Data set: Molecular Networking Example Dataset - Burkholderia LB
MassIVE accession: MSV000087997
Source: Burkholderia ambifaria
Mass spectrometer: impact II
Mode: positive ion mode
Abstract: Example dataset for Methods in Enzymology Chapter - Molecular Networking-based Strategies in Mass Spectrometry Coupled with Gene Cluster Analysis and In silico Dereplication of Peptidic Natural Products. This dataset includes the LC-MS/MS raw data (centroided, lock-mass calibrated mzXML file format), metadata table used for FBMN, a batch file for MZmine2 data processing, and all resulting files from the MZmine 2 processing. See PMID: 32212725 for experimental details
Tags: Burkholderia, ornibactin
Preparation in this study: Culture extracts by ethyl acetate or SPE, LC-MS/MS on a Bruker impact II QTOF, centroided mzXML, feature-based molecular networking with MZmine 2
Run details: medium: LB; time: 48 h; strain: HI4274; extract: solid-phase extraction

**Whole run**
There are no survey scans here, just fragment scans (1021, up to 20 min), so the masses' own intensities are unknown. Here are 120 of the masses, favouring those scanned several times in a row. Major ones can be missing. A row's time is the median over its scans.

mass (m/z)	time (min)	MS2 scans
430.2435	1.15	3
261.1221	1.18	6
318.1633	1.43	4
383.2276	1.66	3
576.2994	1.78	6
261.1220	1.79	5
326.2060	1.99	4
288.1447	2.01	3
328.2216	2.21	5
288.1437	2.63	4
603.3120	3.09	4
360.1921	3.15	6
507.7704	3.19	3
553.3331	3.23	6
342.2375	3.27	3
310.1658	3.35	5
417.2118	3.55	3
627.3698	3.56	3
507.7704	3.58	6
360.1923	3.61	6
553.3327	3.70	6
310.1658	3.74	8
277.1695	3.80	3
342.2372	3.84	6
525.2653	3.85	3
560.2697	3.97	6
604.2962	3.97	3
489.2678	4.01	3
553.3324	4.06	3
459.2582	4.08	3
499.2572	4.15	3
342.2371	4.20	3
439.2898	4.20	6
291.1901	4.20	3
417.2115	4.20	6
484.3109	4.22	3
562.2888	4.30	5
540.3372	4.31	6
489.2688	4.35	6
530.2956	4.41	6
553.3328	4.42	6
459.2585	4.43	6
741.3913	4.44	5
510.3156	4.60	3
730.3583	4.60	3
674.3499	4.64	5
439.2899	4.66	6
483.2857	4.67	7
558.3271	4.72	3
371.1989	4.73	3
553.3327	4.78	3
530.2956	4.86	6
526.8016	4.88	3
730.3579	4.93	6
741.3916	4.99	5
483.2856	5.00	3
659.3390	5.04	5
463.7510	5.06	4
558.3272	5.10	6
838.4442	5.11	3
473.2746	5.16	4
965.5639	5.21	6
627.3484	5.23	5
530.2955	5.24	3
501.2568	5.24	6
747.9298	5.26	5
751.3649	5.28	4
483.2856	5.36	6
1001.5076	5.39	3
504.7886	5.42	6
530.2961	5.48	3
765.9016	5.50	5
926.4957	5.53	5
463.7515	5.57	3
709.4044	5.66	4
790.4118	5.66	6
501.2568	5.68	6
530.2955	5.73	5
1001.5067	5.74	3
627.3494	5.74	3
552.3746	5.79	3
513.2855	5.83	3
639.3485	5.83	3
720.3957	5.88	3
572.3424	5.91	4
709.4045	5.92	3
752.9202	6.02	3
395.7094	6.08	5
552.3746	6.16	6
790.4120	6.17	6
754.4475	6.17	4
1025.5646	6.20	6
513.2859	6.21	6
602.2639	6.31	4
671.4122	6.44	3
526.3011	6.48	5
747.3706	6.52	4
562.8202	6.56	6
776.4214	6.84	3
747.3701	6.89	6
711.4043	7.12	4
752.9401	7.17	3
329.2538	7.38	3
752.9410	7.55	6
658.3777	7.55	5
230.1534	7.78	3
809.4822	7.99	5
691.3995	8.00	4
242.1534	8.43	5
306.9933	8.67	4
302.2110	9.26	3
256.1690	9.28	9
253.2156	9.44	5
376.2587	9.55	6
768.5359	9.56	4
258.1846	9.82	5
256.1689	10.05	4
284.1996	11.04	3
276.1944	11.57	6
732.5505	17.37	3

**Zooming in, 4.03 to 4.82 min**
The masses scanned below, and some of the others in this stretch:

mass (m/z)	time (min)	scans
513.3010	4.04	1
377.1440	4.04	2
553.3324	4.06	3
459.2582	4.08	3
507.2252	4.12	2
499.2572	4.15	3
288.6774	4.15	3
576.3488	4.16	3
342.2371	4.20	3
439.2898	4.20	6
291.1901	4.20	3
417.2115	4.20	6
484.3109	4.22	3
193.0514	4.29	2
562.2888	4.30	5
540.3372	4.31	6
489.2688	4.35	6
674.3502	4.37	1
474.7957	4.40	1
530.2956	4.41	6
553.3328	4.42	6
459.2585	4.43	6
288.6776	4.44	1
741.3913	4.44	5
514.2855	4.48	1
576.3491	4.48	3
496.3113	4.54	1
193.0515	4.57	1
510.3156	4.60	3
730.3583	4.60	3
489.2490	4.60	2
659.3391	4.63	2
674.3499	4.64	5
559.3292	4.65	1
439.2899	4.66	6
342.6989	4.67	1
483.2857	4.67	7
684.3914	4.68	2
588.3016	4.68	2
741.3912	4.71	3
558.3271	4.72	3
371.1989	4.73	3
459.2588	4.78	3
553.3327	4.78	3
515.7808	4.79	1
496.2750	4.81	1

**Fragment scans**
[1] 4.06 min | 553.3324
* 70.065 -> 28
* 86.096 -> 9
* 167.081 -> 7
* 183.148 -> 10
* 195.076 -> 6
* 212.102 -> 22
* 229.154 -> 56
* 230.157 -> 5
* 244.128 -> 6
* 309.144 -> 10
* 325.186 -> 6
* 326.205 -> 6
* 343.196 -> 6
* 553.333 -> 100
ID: Ion C26H45N6O7+, likely [M+H]+ of C26H44N6O7; structure open. Confidence 0.99. Class: Polypeptides.
Fragment ions:
  m/z 70.065 C4H8N+
  m/z 86.096 C5H12N+
  m/z 167.081 C8H11N2O2+
  m/z 183.148 C10H19N2O+
  m/z 195.076 C9H11N2O3+
  m/z 212.102 C9H14N3O3+
  m/z 229.154 C11H21N2O3+
  m/z 244.128 C10H18N3O4+
  m/z 309.144 C15H21N2O5+
  m/z 325.186 C15H25N4O4+
  m/z 326.205 C16H28N3O4+
  m/z 343.196 C15H27N4O5+
  m/z 553.333 C26H45N6O7+ (precursor)

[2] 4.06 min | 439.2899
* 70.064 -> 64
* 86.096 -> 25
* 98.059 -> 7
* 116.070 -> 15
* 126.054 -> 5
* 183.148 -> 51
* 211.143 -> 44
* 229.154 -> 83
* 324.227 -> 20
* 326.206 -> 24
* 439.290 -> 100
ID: Ion C22H39N4O5+, likely [M+H]+ of C22H38N4O5; structure open. Confidence 0.99. Class: Polypeptides.
Fragment ions:
  m/z 70.064 C4H8N+
  m/z 86.096 C5H12N+
  m/z 98.059 C5H8NO+
  m/z 116.070 C5H10NO2+
  m/z 126.054 C6H8NO2+
  m/z 183.148 C10H19N2O+
  m/z 211.143 C11H19N2O2+
  m/z 229.154 C11H21N2O3+
  m/z 324.227 C17H30N3O3+
  m/z 326.206 C16H28N3O4+
  m/z 439.290 C22H39N4O5+ (precursor)
Structure candidates for C22H38N4O5 [M+H]+, most likely first:
  CC(C)CC(N)C(=O)N1CCCC1C(=O)N1CCCC1C(=O)NC(CC(C)C)C(=O)O 0.04
  CCC(C)C(NC(=O)C1CCCN1C(=O)C1CCCN1C(=O)C(N)CC(C)C)C(=O)O (in silico) 0.04
  CCC(C)C(N)C(=O)N1CCCC1C(=O)N1CCCC1C(=O)NC(C(=O)O)C(C)CC (in silico) 0.03
  CCC(C)C(N)C(=O)N1CCCC1C(=O)N1CCCC1C(=O)NC(CC(C)C)C(=O)O (in silico) 0.03
  other 0.86

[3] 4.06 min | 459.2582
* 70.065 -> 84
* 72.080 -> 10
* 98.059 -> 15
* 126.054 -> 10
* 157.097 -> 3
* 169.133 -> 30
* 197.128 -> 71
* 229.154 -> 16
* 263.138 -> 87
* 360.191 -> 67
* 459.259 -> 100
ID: Ion C24H35N4O5+, likely [M+H]+ of C24H34N4O5; structure open. Confidence 0.98. Class: Polypeptides.
Fragment ions:
  m/z 70.065 C4H8N+
  m/z 72.080 C4H10N+
  m/z 98.059 C5H8NO+
  m/z 126.054 C6H8NO2+
  m/z 169.133 C9H17N2O+
  m/z 197.128 C10H17N2O2+
  m/z 229.154 C11H21N2O3+
  m/z 263.138 C14H19N2O3+
  m/z 360.191 C19H26N3O4+ (loss of C5H9NO)
  m/z 459.259 C24H35N4O5+ (precursor)
Structure candidates for C24H34N4O5 [M+H]+, most likely first:
  CC(C)C(N)C(=O)N1CCCC1C(=O)N1CCCC1C(=O)NC(Cc1ccccc1)C(=O)O (in silico) 0.22
  other 0.78

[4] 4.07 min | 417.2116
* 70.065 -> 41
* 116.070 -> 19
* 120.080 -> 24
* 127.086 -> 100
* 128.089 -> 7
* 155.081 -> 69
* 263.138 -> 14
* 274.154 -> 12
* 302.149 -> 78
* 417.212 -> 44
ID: Ion C21H29N4O5+, likely [M+H]+ of C21H28N4O5; structure open. Confidence 1.00. Class: Polypeptides.
Fragment ions:
  m/z 70.065 C4H8N+
  m/z 116.070 C5H10NO2+
  m/z 120.080 C8H10N+
  m/z 127.086 C6H11N2O+
  m/z 155.081 C7H11N2O2+
  m/z 263.138 C14H19N2O3+
  m/z 274.154 C15H20N3O2+
  m/z 302.149 C16H20N3O3+
  m/z 417.212 C21H29N4O5+ (precursor)
Structure candidates for C21H28N4O5 [M+H]+, most likely first:
  NCC(=O)N1CCCC1C(=O)NC(Cc1ccccc1)C(=O)N1CCCC1C(=O)O (in silico) 0.21
  other 0.79

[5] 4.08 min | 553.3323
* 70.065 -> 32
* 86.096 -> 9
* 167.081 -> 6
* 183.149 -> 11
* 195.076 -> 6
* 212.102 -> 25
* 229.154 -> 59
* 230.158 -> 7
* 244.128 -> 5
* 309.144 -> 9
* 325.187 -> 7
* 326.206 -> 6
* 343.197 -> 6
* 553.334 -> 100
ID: Ion C26H45N6O7+, likely [M+H]+ of C26H44N6O7; structure open. Confidence 0.99. Class: Polypeptides.
Fragment ions:
  m/z 70.065 C4H8N+
  m/z 86.096 C5H12N+
  m/z 167.081 C8H11N2O2+
  m/z 183.149 C10H19N2O+
  m/z 195.076 C9H11N2O3+
  m/z 212.102 C9H14N3O3+
  m/z 229.154 C11H21N2O3+
  m/z 244.128 C10H18N3O4+
  m/z 309.144 C15H21N2O5+
  m/z 325.187 C15H25N4O4+
  m/z 326.206 C16H28N3O4+
  m/z 553.334 C26H45N6O7+ (precursor)

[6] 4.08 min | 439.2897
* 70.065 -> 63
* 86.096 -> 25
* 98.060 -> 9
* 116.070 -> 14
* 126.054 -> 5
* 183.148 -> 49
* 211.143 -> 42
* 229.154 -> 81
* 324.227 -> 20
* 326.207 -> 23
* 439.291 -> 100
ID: Ion C22H39N4O5+, likely [M+H]+ of C22H38N4O5; structure open. Confidence 0.99.
Fragment ions:
  m/z 70.065 C4H8N+
  m/z 86.096 C5H12N+
  m/z 98.060 C5H8NO+
  m/z 116.070 C5H10NO2+
  m/z 126.054 C6H8NO2+
  m/z 183.148 C10H19N2O+
  m/z 211.143 C11H19N2O2+
  m/z 229.154 C11H21N2O3+
  m/z 324.227 C17H30N3O3+
  m/z 326.207 C16H28N3O4+
  m/z 439.291 C22H39N4O5+ (precursor)
Structure candidates for C22H38N4O5 [M+H]+, most likely first:
  CC(C)CC(N)C(=O)N1CCCC1C(=O)N1CCCC1C(=O)NC(CC(C)C)C(=O)O 0.04
  CCC(C)C(NC(=O)C1CCCN1C(=O)C1CCCN1C(=O)C(N)CC(C)C)C(=O)O (in silico) 0.04
  CCC(C)C(N)C(=O)N1CCCC1C(=O)N1CCCC1C(=O)NC(C(=O)O)C(C)CC (in silico) 0.03
  CCC(C)C(N)C(=O)N1CCCC1C(=O)N1CCCC1C(=O)NC(CC(C)C)C(=O)O (in silico) 0.03
  other 0.86

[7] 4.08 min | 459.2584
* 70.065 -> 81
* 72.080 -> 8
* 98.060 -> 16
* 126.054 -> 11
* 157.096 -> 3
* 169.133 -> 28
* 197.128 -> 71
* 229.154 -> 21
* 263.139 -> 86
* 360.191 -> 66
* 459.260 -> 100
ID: Ion C24H35N4O5+, likely [M+H]+ of C24H34N4O5; structure open. Confidence 0.98. Class: Polypeptides.
Fragment ions:
  m/z 70.065 C4H8N+
  m/z 72.080 C4H10N+
  m/z 98.060 C5H8NO+
  m/z 126.054 C6H8NO2+
  m/z 169.133 C9H17N2O+
  m/z 197.128 C10H17N2O2+
  m/z 229.154 C11H21N2O3+
  m/z 263.139 C14H19N2O3+
  m/z 360.191 C19H26N3O4+ (loss of C5H9NO)
  m/z 459.260 C24H35N4O5+ (precursor)
Structure candidates for C24H34N4O5 [M+H]+, most likely first:
  CC(C)C(N)C(=O)N1CCCC1C(=O)N1CCCC1C(=O)NC(Cc1ccccc1)C(=O)O (in silico) 0.22
  other 0.78

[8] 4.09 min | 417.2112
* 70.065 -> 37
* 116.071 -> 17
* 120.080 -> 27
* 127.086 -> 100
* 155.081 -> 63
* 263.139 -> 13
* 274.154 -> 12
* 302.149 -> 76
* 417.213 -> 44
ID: Ion C21H29N4O5+, likely [M+H]+ of C21H28N4O5; structure open. Confidence 1.00. Class: Polypeptides.
Fragment ions:
  m/z 70.065 C4H8N+
  m/z 116.071 C5H10NO2+
  m/z 120.080 C8H10N+
  m/z 127.086 C6H11N2O+
  m/z 155.081 C7H11N2O2+
  m/z 263.139 C14H19N2O3+
  m/z 274.154 C15H20N3O2+
  m/z 302.149 C16H20N3O3+
  m/z 417.213 C21H29N4O5+ (precursor)
Structure candidates for C21H28N4O5 [M+H]+, most likely first:
  NCC(=O)N1CCCC1C(=O)NC(Cc1ccccc1)C(=O)N1CCCC1C(=O)O (in silico) 0.21
  other 0.79

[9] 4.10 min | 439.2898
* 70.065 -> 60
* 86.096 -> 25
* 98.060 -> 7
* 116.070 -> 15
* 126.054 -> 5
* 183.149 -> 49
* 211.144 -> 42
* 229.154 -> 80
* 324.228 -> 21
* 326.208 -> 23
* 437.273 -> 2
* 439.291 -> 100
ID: Ion C22H39N4O5+, likely [M+H]+ of C22H38N4O5; structure open. Confidence 0.99. Class: Polypeptides.
Fragment ions:
  m/z 70.065 C4H8N+
  m/z 86.096 C5H12N+
  m/z 98.060 C5H8NO+
  m/z 116.070 C5H10NO2+
  m/z 126.054 C6H8NO2+
  m/z 183.149 C10H19N2O+
  m/z 211.144 C11H19N2O2+
  m/z 229.154 C11H21N2O3+
  m/z 324.228 C17H30N3O3+
  m/z 439.291 C22H39N4O5+ (precursor)
Structure candidates for C22H38N4O5 [M+H]+, most likely first:
  CC(C)CC(N)C(=O)N1CCCC1C(=O)N1CCCC1C(=O)NC(CC(C)C)C(=O)O 0.04
  CCC(C)C(NC(=O)C1CCCN1C(=O)C1CCCN1C(=O)C(N)CC(C)C)C(=O)O (in silico) 0.04
  CCC(C)C(N)C(=O)N1CCCC1C(=O)N1CCCC1C(=O)NC(C(=O)O)C(C)CC (in silico) 0.03
  CCC(C)C(N)C(=O)N1CCCC1C(=O)N1CCCC1C(=O)NC(CC(C)C)C(=O)O (in silico) 0.03
  other 0.86

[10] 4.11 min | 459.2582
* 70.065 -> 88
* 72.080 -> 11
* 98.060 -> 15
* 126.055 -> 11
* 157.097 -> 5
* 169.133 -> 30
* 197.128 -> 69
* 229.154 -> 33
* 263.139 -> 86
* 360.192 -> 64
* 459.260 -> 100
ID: Ion C24H35N4O5+, likely [M+H]+ of C24H34N4O5; structure open. Confidence 0.98. Class: Polypeptides.
Fragment ions:
  m/z 70.065 C4H8N+
  m/z 72.080 C4H10N+
  m/z 98.060 C5H8NO+
  m/z 126.055 C6H8NO2+
  m/z 157.097 C7H13N2O2+
  m/z 169.133 C9H17N2O+
  m/z 197.128 C10H17N2O2+
  m/z 229.154 C11H21N2O3+
  m/z 263.139 C14H19N2O3+
  m/z 360.192 C19H26N3O4+ (loss of C5H9NO)
  m/z 459.260 C24H35N4O5+ (precursor)
Structure candidates for C24H34N4O5 [M+H]+, most likely first:
  CC(C)C(N)C(=O)N1CCCC1C(=O)N1CCCC1C(=O)NC(Cc1ccccc1)C(=O)O (in silico) 0.22
  other 0.78

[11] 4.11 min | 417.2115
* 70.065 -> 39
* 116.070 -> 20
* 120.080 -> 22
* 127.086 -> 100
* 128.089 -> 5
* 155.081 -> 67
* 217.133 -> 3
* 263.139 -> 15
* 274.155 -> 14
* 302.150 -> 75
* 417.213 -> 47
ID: Ion C21H29N4O5+, likely [M+H]+ of C21H28N4O5; structure open. Confidence 1.00. Class: Polypeptides.
Fragment ions:
  m/z 70.065 C4H8N+
  m/z 116.070 C5H10NO2+
  m/z 120.080 C8H10N+
  m/z 127.086 C6H11N2O+
  m/z 155.081 C7H11N2O2+
  m/z 263.139 C14H19N2O3+
  m/z 274.155 C15H20N3O2+
  m/z 302.150 C16H20N3O3+
  m/z 417.213 C21H29N4O5+ (precursor)
Structure candidates for C21H28N4O5 [M+H]+, most likely first:
  NCC(=O)N1CCCC1C(=O)NC(Cc1ccccc1)C(=O)N1CCCC1C(=O)O (in silico) 0.21
  other 0.79

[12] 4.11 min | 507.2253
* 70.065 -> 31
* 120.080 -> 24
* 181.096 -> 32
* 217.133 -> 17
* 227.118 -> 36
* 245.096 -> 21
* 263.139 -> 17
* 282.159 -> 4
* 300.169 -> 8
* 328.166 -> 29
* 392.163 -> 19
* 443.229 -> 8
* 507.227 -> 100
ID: Ion C24H35N4O6S+, likely [M+H]+ of C24H34N4O6S; structure open. Confidence 0.96.
Fragment ions:
  m/z 70.065 C4H8N+
  m/z 120.080 C8H10N+
  m/z 181.096 C9H13N2O2+
  m/z 217.133 C13H17N2O+
  m/z 263.139 C14H19N2O3+
  m/z 282.159 C17H20N3O+
  m/z 300.169 C17H22N3O2+
  m/z 392.163 C19H26N3O4S+
  m/z 507.227 C24H35N4O6S+ (precursor)
Structure candidates for C24H34N4O6S [M+H]+, most likely first:
  CS(=O)CCC(N)C(=O)N1CCCC1C(=O)NC(Cc1ccccc1)C(=O)N1CCCC1C(=O)O (in silico) 0.11
  other 0.89

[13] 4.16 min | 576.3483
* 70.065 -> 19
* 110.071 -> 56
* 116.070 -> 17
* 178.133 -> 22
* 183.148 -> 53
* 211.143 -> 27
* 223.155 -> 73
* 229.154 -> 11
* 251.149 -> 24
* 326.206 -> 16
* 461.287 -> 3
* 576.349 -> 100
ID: Ion C28H46N7O6+, likely [M+H]+ of C28H45N7O6; structure open. Confidence 1.00. Class: Polypeptides.
Fragment ions:
  m/z 70.065 C4H8N+
  m/z 110.071 C5H8N3+
  m/z 116.070 C5H10NO2+
  m/z 178.133 C10H16N3+
  m/z 183.148 C10H19N2O+
  m/z 211.143 C11H19N2O2+
  m/z 229.154 C11H21N2O3+
  m/z 576.349 C28H46N7O6+ (precursor)

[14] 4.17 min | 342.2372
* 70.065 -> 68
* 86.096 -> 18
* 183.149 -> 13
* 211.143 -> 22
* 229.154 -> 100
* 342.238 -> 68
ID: Level 2: diprotin A | C17H31N3O4 | [M+H]+ | CCC(C)C(N)C(=O)N1CCCC1C(=O)NC(C(=O)O)C(C)CC No standard was run, so an isomer is possible. Belongs to Organic acids and derivatives / Carboxylic acids and derivatives.
Fragment ions:
  m/z 70.065 C4H8N+
  m/z 86.096 C5H12N+
  m/z 183.149 C10H19N2O+
  m/z 211.143 C11H19N2O2+
  m/z 229.154 C11H21N2O3+
  m/z 342.238 C17H32N3O4+ (precursor)

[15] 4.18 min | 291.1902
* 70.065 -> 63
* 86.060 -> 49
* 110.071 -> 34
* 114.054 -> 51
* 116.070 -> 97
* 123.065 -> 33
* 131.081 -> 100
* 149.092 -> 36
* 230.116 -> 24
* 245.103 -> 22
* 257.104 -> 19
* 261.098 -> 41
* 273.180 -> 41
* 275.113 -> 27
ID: Ion C13H27N2O5+, likely [M+H]+ of C13H26N2O5; structure open. Confidence 0.78. Class: Carboxylic acids and derivatives.
Fragment ions:
  m/z 70.065 C4H8N+
  m/z 86.060 C4H8NO+
  m/z 114.054 C5H8NO2+
  m/z 116.070 C5H10NO2+
  m/z 123.065 C4H11O4+
  m/z 131.081 C5H11N2O2+
  m/z 149.092 C5H13N2O3+
  m/z 273.180 C13H25N2O4+ (loss of H2O)

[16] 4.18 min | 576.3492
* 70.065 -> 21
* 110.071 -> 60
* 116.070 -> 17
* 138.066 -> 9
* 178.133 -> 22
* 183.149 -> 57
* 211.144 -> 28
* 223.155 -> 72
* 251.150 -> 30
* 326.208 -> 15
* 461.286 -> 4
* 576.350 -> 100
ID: Ion C28H46N7O6+, likely [M+H]+ of C28H45N7O6; structure open. Confidence 1.00.
Fragment ions:
  m/z 70.065 C4H8N+
  m/z 110.071 C5H8N3+
  m/z 116.070 C5H10NO2+
  m/z 138.066 C6H8N3O+
  m/z 178.133 C10H16N3+
  m/z 183.149 C10H19N2O+
  m/z 211.144 C11H19N2O2+
  m/z 576.350 C28H46N7O6+ (precursor)

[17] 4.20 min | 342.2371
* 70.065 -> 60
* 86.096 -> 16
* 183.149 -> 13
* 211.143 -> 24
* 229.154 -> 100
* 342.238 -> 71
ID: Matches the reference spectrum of diprotin A. Formula C17H31N3O4, ion [M+H]+, structure CCC(C)C(N)C(=O)N1CCCC1C(=O)NC(C(=O)O)C(C)CC. No standard was run, so an isomer is possible.
Fragment ions:
  m/z 70.065 C4H8N+
  m/z 86.096 C5H12N+
  m/z 183.149 C10H19N2O+
  m/z 211.143 C11H19N2O2+
  m/z 229.154 C11H21N2O3+
  m/z 342.238 C17H32N3O4+ (precursor)

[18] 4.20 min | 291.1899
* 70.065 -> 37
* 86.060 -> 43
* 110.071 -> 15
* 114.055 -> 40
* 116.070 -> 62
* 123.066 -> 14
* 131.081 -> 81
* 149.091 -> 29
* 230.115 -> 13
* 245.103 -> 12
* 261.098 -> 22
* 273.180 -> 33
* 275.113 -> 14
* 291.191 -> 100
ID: Ion C13H27N2O5+, likely [M+H]+ of C13H26N2O5; structure open. Confidence 0.77. Class: Carboxylic acids and derivatives.
Fragment ions:
  m/z 70.065 C4H8N+
  m/z 86.060 C4H8NO+
  m/z 114.055 C5H8NO2+
  m/z 116.070 C5H10NO2+
  m/z 123.066 C4H11O4+
  m/z 131.081 C5H11N2O2+
  m/z 149.091 C5H13N2O3+
  m/z 273.180 C13H25N2O4+ (loss of H2O)
  m/z 291.191 C13H27N2O5+ (precursor)

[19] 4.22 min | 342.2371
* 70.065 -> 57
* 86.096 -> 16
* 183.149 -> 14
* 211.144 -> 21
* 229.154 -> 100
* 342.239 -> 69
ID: [M+H]+, C17H31N3O4, CCC(C)C(N)C(=O)N1CCCC1C(=O)NC(C(=O)O)C(C)CC, diprotin A [level 2] Stereochemistry is not determined. (Carboxylic acids and derivatives).
Fragment ions:
  m/z 70.065 C4H8N+
  m/z 86.096 C5H12N+
  m/z 183.149 C10H19N2O+
  m/z 211.144 C11H19N2O2+
  m/z 229.154 C11H21N2O3+
  m/z 342.239 C17H32N3O4+ (precursor)

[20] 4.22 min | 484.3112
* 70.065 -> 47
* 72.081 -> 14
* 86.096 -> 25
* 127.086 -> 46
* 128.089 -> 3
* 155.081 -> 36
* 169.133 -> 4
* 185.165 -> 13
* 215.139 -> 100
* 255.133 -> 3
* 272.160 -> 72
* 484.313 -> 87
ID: Ion C23H42N5O6+, likely [M+H]+ of C23H41N5O6; structure open. Confidence 1.00.
Fragment ions:
  m/z 70.065 C4H8N+
  m/z 72.081 C4H10N+
  m/z 86.096 C5H12N+
  m/z 127.086 C6H11N2O+
  m/z 155.081 C7H11N2O2+
  m/z 169.133 C9H17N2O+
  m/z 185.165 C10H21N2O+
  m/z 215.139 C10H19N2O3+
  m/z 272.160 C12H22N3O4+
  m/z 484.313 C23H42N5O6+ (precursor)
Structure candidates for C23H41N5O6 [M+H]+, most likely first:
  CC(C)CC(NC(=O)C(N)C(C)C)C(=O)NCC(=O)N1CCCC1C(=O)NC(C(=O)O)C(C)C 0.47
  CCC(C)C(NC(=O)C(N)C(C)C)C(=O)NCC(=O)N1CCCC1C(=O)NC(C(=O)O)C(C)C (in silico) 0.04
  CCC(C)C(N)C(=O)NC(C(=O)NCC(=O)N1CCCC1C(=O)NC(C(=O)O)C(C)C)C(C)C (in silico) 0.04
  other 0.45

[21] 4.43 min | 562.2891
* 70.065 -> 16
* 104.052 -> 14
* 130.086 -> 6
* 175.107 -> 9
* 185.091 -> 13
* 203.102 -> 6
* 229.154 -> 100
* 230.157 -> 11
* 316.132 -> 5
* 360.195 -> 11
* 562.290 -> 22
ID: Ion C24H44N5O8S+, likely [M+H]+ of C24H43N5O8S; structure open. Confidence 0.94.
Fragment ions:
  m/z 70.065 C4H8N+
  m/z 104.052 C4H10NS+
  m/z 130.086 C6H12NO2+
  m/z 175.107 C7H15N2O3+
  m/z 185.091 C8H13N2O3+
  m/z 203.102 C8H15N2O4+
  m/z 229.154 C11H21N2O3+
  m/z 316.132 C13H22N3O4S+
  m/z 562.290 C24H44N5O8S+ (precursor)
Structure candidates for C24H43N5O8S [M+H]+, most likely first:
  CSCCC(NC(=O)C(NC(=O)C(N)C(C)O)C(C)O)C(=O)N1CCCC1C(=O)NC(CC(C)C)C(=O)O (in silico) 0.07
  CCC(C)C(NC(=O)C1CCCN1C(=O)C(CCSC)NC(=O)C(NC(=O)C(N)C(C)O)C(C)O)C(=O)O (in silico) 0.05
  other 0.88

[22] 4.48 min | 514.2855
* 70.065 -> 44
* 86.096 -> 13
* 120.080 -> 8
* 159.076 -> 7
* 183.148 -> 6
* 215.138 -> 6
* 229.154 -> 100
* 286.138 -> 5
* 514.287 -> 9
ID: Ion C23H40N5O8+, likely [M+H]+ of C23H39N5O8; structure open. Confidence 0.94.
Fragment ions:
  m/z 70.065 C4H8N+
  m/z 86.096 C5H12N+
  m/z 120.080 C8H10N+
  m/z 159.076 C6H11N2O3+
  m/z 183.148 C10H19N2O+
  m/z 215.138 C10H19N2O3+
  m/z 229.154 C11H21N2O3+
  m/z 286.138 C12H20N3O5+
  m/z 514.287 C23H40N5O8+ (precursor)

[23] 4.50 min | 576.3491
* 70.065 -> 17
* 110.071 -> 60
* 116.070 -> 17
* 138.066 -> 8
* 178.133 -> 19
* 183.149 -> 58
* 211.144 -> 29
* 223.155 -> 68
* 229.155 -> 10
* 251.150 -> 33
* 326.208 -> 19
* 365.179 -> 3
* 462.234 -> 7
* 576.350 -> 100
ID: Ion C28H46N7O6+, likely [M+H]+ of C28H45N7O6; structure open. Confidence 1.00. Class: Polypeptides.
Fragment ions:
  m/z 70.065 C4H8N+
  m/z 110.071 C5H8N3+
  m/z 116.070 C5H10NO2+
  m/z 138.066 C6H8N3O+
  m/z 178.133 C10H16N3+
  m/z 183.149 C10H19N2O+
  m/z 211.144 C11H19N2O2+
  m/z 229.155 C11H21N2O3+
  m/z 365.179 C17H25N4O5+
  m/z 462.234 C22H32N5O6+
  m/z 576.350 C28H46N7O6+ (precursor)

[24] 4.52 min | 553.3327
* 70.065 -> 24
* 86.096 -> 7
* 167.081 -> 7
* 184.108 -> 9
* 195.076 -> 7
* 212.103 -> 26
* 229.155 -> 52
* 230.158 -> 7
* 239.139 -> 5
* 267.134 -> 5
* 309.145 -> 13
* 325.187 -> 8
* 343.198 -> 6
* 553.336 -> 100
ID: Ion C26H45N6O7+, likely [M+H]+ of C26H44N6O7; structure open. Confidence 0.95.
Fragment ions:
  m/z 70.065 C4H8N+
  m/z 86.096 C5H12N+
  m/z 167.081 C8H11N2O2+
  m/z 184.108 C8H14N3O2+
  m/z 195.076 C9H11N2O3+
  m/z 212.103 C9H14N3O3+
  m/z 229.155 C11H21N2O3+
  m/z 239.139 C12H19N2O3+
  m/z 309.145 C15H21N2O5+
  m/z 325.187 C15H25N4O4+
  m/z 553.336 C26H45N6O7+ (precursor)

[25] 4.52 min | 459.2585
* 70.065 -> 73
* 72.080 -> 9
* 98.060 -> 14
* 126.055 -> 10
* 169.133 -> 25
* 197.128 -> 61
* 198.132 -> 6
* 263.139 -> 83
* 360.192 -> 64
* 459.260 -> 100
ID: Ion C24H35N4O5+, likely [M+H]+ of C24H34N4O5; structure open. Confidence 1.00. Class: Polypeptides.
Fragment ions:
  m/z 70.065 C4H8N+
  m/z 72.080 C4H10N+
  m/z 98.060 C5H8NO+
  m/z 126.055 C6H8NO2+
  m/z 169.133 C9H17N2O+
  m/z 197.128 C10H17N2O2+
  m/z 263.139 C14H19N2O3+
  m/z 360.192 C19H26N3O4+ (loss of C5H9NO)
  m/z 459.260 C24H35N4O5+ (precursor)
Structure candidates for C24H34N4O5 [M+H]+, most likely first:
  CC(C)C(N)C(=O)N1CCCC1C(=O)N1CCCC1C(=O)NC(Cc1ccccc1)C(=O)O (in silico) 0.22
  other 0.78

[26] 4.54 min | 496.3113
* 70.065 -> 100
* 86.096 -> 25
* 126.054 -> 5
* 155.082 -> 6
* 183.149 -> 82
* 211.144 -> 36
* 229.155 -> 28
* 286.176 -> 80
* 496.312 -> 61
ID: Ion C24H42N5O6+, likely [M+H]+ of C24H41N5O6; structure open. Confidence 0.97. Class: Polypeptides.
Fragment ions:
  m/z 70.065 C4H8N+
  m/z 86.096 C5H12N+
  m/z 126.054 C6H8NO2+
  m/z 155.082 C7H11N2O2+
  m/z 183.149 C10H19N2O+
  m/z 211.144 C11H19N2O2+
  m/z 229.155 C11H21N2O3+
  m/z 286.176 C13H24N3O4+
  m/z 496.312 C24H42N5O6+ (precursor)

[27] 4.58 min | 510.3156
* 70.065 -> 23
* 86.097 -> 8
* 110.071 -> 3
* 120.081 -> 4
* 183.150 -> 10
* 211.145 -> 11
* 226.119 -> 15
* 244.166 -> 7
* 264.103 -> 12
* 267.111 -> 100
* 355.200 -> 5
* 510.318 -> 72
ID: Small ions: 86.097 C5H12N+, 70.065 C4H8N+. Formula: undetermined. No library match.

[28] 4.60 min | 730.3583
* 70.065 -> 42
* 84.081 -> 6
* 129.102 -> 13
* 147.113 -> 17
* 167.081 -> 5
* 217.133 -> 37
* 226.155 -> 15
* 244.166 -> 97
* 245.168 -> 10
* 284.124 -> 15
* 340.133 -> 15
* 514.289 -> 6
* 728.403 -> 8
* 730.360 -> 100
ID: Ion C35H52N7O8S+, likely [M+H]+ of C35H51N7O8S; structure open. Confidence 0.97. Class: Carboxylic acids and derivatives.
Fragment ions:
  m/z 70.065 C4H8N+
  m/z 84.081 C5H10N+
  m/z 129.102 C6H13N2O+
  m/z 147.113 C6H15N2O2+
  m/z 167.081 C8H11N2O2+
  m/z 217.133 C13H17N2O+
  m/z 226.155 C11H20N3O2+
  m/z 244.166 C11H22N3O3+
  m/z 730.360 C35H52N7O8S+ (precursor)

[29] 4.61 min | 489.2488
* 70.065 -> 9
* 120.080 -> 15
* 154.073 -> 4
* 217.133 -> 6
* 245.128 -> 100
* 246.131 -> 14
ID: Composition C28H33N4O4+; not identified further. Confidence 1.00.
Fragment ions:
  m/z 70.065 C4H8N+
  m/z 120.080 C8H10N+
  m/z 217.133 C13H17N2O+
  m/z 245.128 C14H17N2O2+

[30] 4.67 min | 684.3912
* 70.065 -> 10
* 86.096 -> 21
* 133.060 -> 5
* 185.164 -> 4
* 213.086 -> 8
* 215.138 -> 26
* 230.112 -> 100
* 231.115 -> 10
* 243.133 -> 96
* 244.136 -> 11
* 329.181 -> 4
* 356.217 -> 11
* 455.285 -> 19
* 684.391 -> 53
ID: Ion C31H54N7O10+, likely [M+H]+ of C31H53N7O10; structure open. Confidence 0.97. Class: Carboxylic acids and derivatives.
Fragment ions:
  m/z 70.065 C4H8N+
  m/z 86.096 C5H12N+
  m/z 133.060 C4H9N2O3+
  m/z 215.138 C10H19N2O3+
  m/z 684.391 C31H54N7O10+ (precursor)

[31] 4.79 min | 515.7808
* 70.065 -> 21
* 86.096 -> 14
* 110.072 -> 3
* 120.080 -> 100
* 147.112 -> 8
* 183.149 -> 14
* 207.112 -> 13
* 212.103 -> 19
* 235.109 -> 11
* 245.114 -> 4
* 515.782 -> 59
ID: Small ions: 120.080 C8H10N+, 86.096 C5H12N+, 70.065 C4H8N+. Formula: undetermined. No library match.

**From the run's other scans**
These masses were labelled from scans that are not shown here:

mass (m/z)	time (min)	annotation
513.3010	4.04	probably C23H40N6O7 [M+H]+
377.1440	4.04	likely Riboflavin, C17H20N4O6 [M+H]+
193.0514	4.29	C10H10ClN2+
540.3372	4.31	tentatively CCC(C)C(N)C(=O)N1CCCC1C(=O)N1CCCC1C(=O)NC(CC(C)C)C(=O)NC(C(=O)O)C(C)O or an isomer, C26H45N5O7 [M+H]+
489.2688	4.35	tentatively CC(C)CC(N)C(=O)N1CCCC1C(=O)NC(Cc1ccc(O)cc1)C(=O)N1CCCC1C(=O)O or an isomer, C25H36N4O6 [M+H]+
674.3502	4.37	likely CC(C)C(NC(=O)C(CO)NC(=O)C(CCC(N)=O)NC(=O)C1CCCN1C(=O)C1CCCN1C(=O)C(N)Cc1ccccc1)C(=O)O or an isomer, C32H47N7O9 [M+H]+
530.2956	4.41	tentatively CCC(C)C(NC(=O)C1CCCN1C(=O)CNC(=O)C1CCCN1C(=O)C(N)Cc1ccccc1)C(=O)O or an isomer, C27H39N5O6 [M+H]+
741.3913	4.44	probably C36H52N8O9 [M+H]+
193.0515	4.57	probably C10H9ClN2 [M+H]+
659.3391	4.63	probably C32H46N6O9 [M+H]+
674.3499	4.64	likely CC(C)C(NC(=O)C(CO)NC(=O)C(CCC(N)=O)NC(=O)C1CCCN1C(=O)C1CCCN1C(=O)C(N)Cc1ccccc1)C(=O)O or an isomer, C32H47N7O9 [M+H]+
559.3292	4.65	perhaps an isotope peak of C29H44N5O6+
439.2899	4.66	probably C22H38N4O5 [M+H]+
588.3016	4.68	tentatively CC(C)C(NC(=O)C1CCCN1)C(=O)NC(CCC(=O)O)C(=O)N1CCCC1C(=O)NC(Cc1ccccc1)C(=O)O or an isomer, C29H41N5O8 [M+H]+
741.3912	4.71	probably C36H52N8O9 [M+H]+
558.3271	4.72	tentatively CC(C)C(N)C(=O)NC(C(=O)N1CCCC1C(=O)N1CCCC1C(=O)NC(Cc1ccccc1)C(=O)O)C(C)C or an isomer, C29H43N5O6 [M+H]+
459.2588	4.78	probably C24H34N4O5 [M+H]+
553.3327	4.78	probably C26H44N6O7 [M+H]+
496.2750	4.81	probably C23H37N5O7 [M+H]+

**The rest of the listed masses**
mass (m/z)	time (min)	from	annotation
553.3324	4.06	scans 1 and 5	probably C26H44N6O7 [M+H]+
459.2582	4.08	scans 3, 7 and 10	probably C24H34N4O5 [M+H]+
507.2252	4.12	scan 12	probably C24H34N4O6S [M+H]+
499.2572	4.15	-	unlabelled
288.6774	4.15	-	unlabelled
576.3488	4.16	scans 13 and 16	probably C28H45N7O6 [M+H]+
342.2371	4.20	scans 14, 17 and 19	putatively diprotin A or an isomer, C17H31N3O4 [M+H]+
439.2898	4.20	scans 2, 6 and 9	probably C22H38N4O5 [M+H]+
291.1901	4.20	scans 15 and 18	probably C13H26N2O5 [M+H]+
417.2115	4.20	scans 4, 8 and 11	probably C21H28N4O5 [M+H]+
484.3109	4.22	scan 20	probably C23H41N5O6 [M+H]+
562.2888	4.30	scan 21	probably C24H43N5O8S [M+H]+
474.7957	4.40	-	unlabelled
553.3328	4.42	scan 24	probably C26H44N6O7 [M+H]+
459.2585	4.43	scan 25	probably C24H34N4O5 [M+H]+
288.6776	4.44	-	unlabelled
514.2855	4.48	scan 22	probably C23H39N5O8 [M+H]+
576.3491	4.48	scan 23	probably C28H45N7O6 [M+H]+
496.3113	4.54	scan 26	probably C24H41N5O6 [M+H]+
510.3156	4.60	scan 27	unlabelled
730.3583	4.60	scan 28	probably C35H51N7O8S [M+H]+
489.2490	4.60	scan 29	C28H33N4O4+
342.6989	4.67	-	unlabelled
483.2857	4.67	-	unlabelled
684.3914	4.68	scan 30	probably C31H53N7O10 [M+H]+
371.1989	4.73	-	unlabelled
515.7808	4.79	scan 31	unlabelled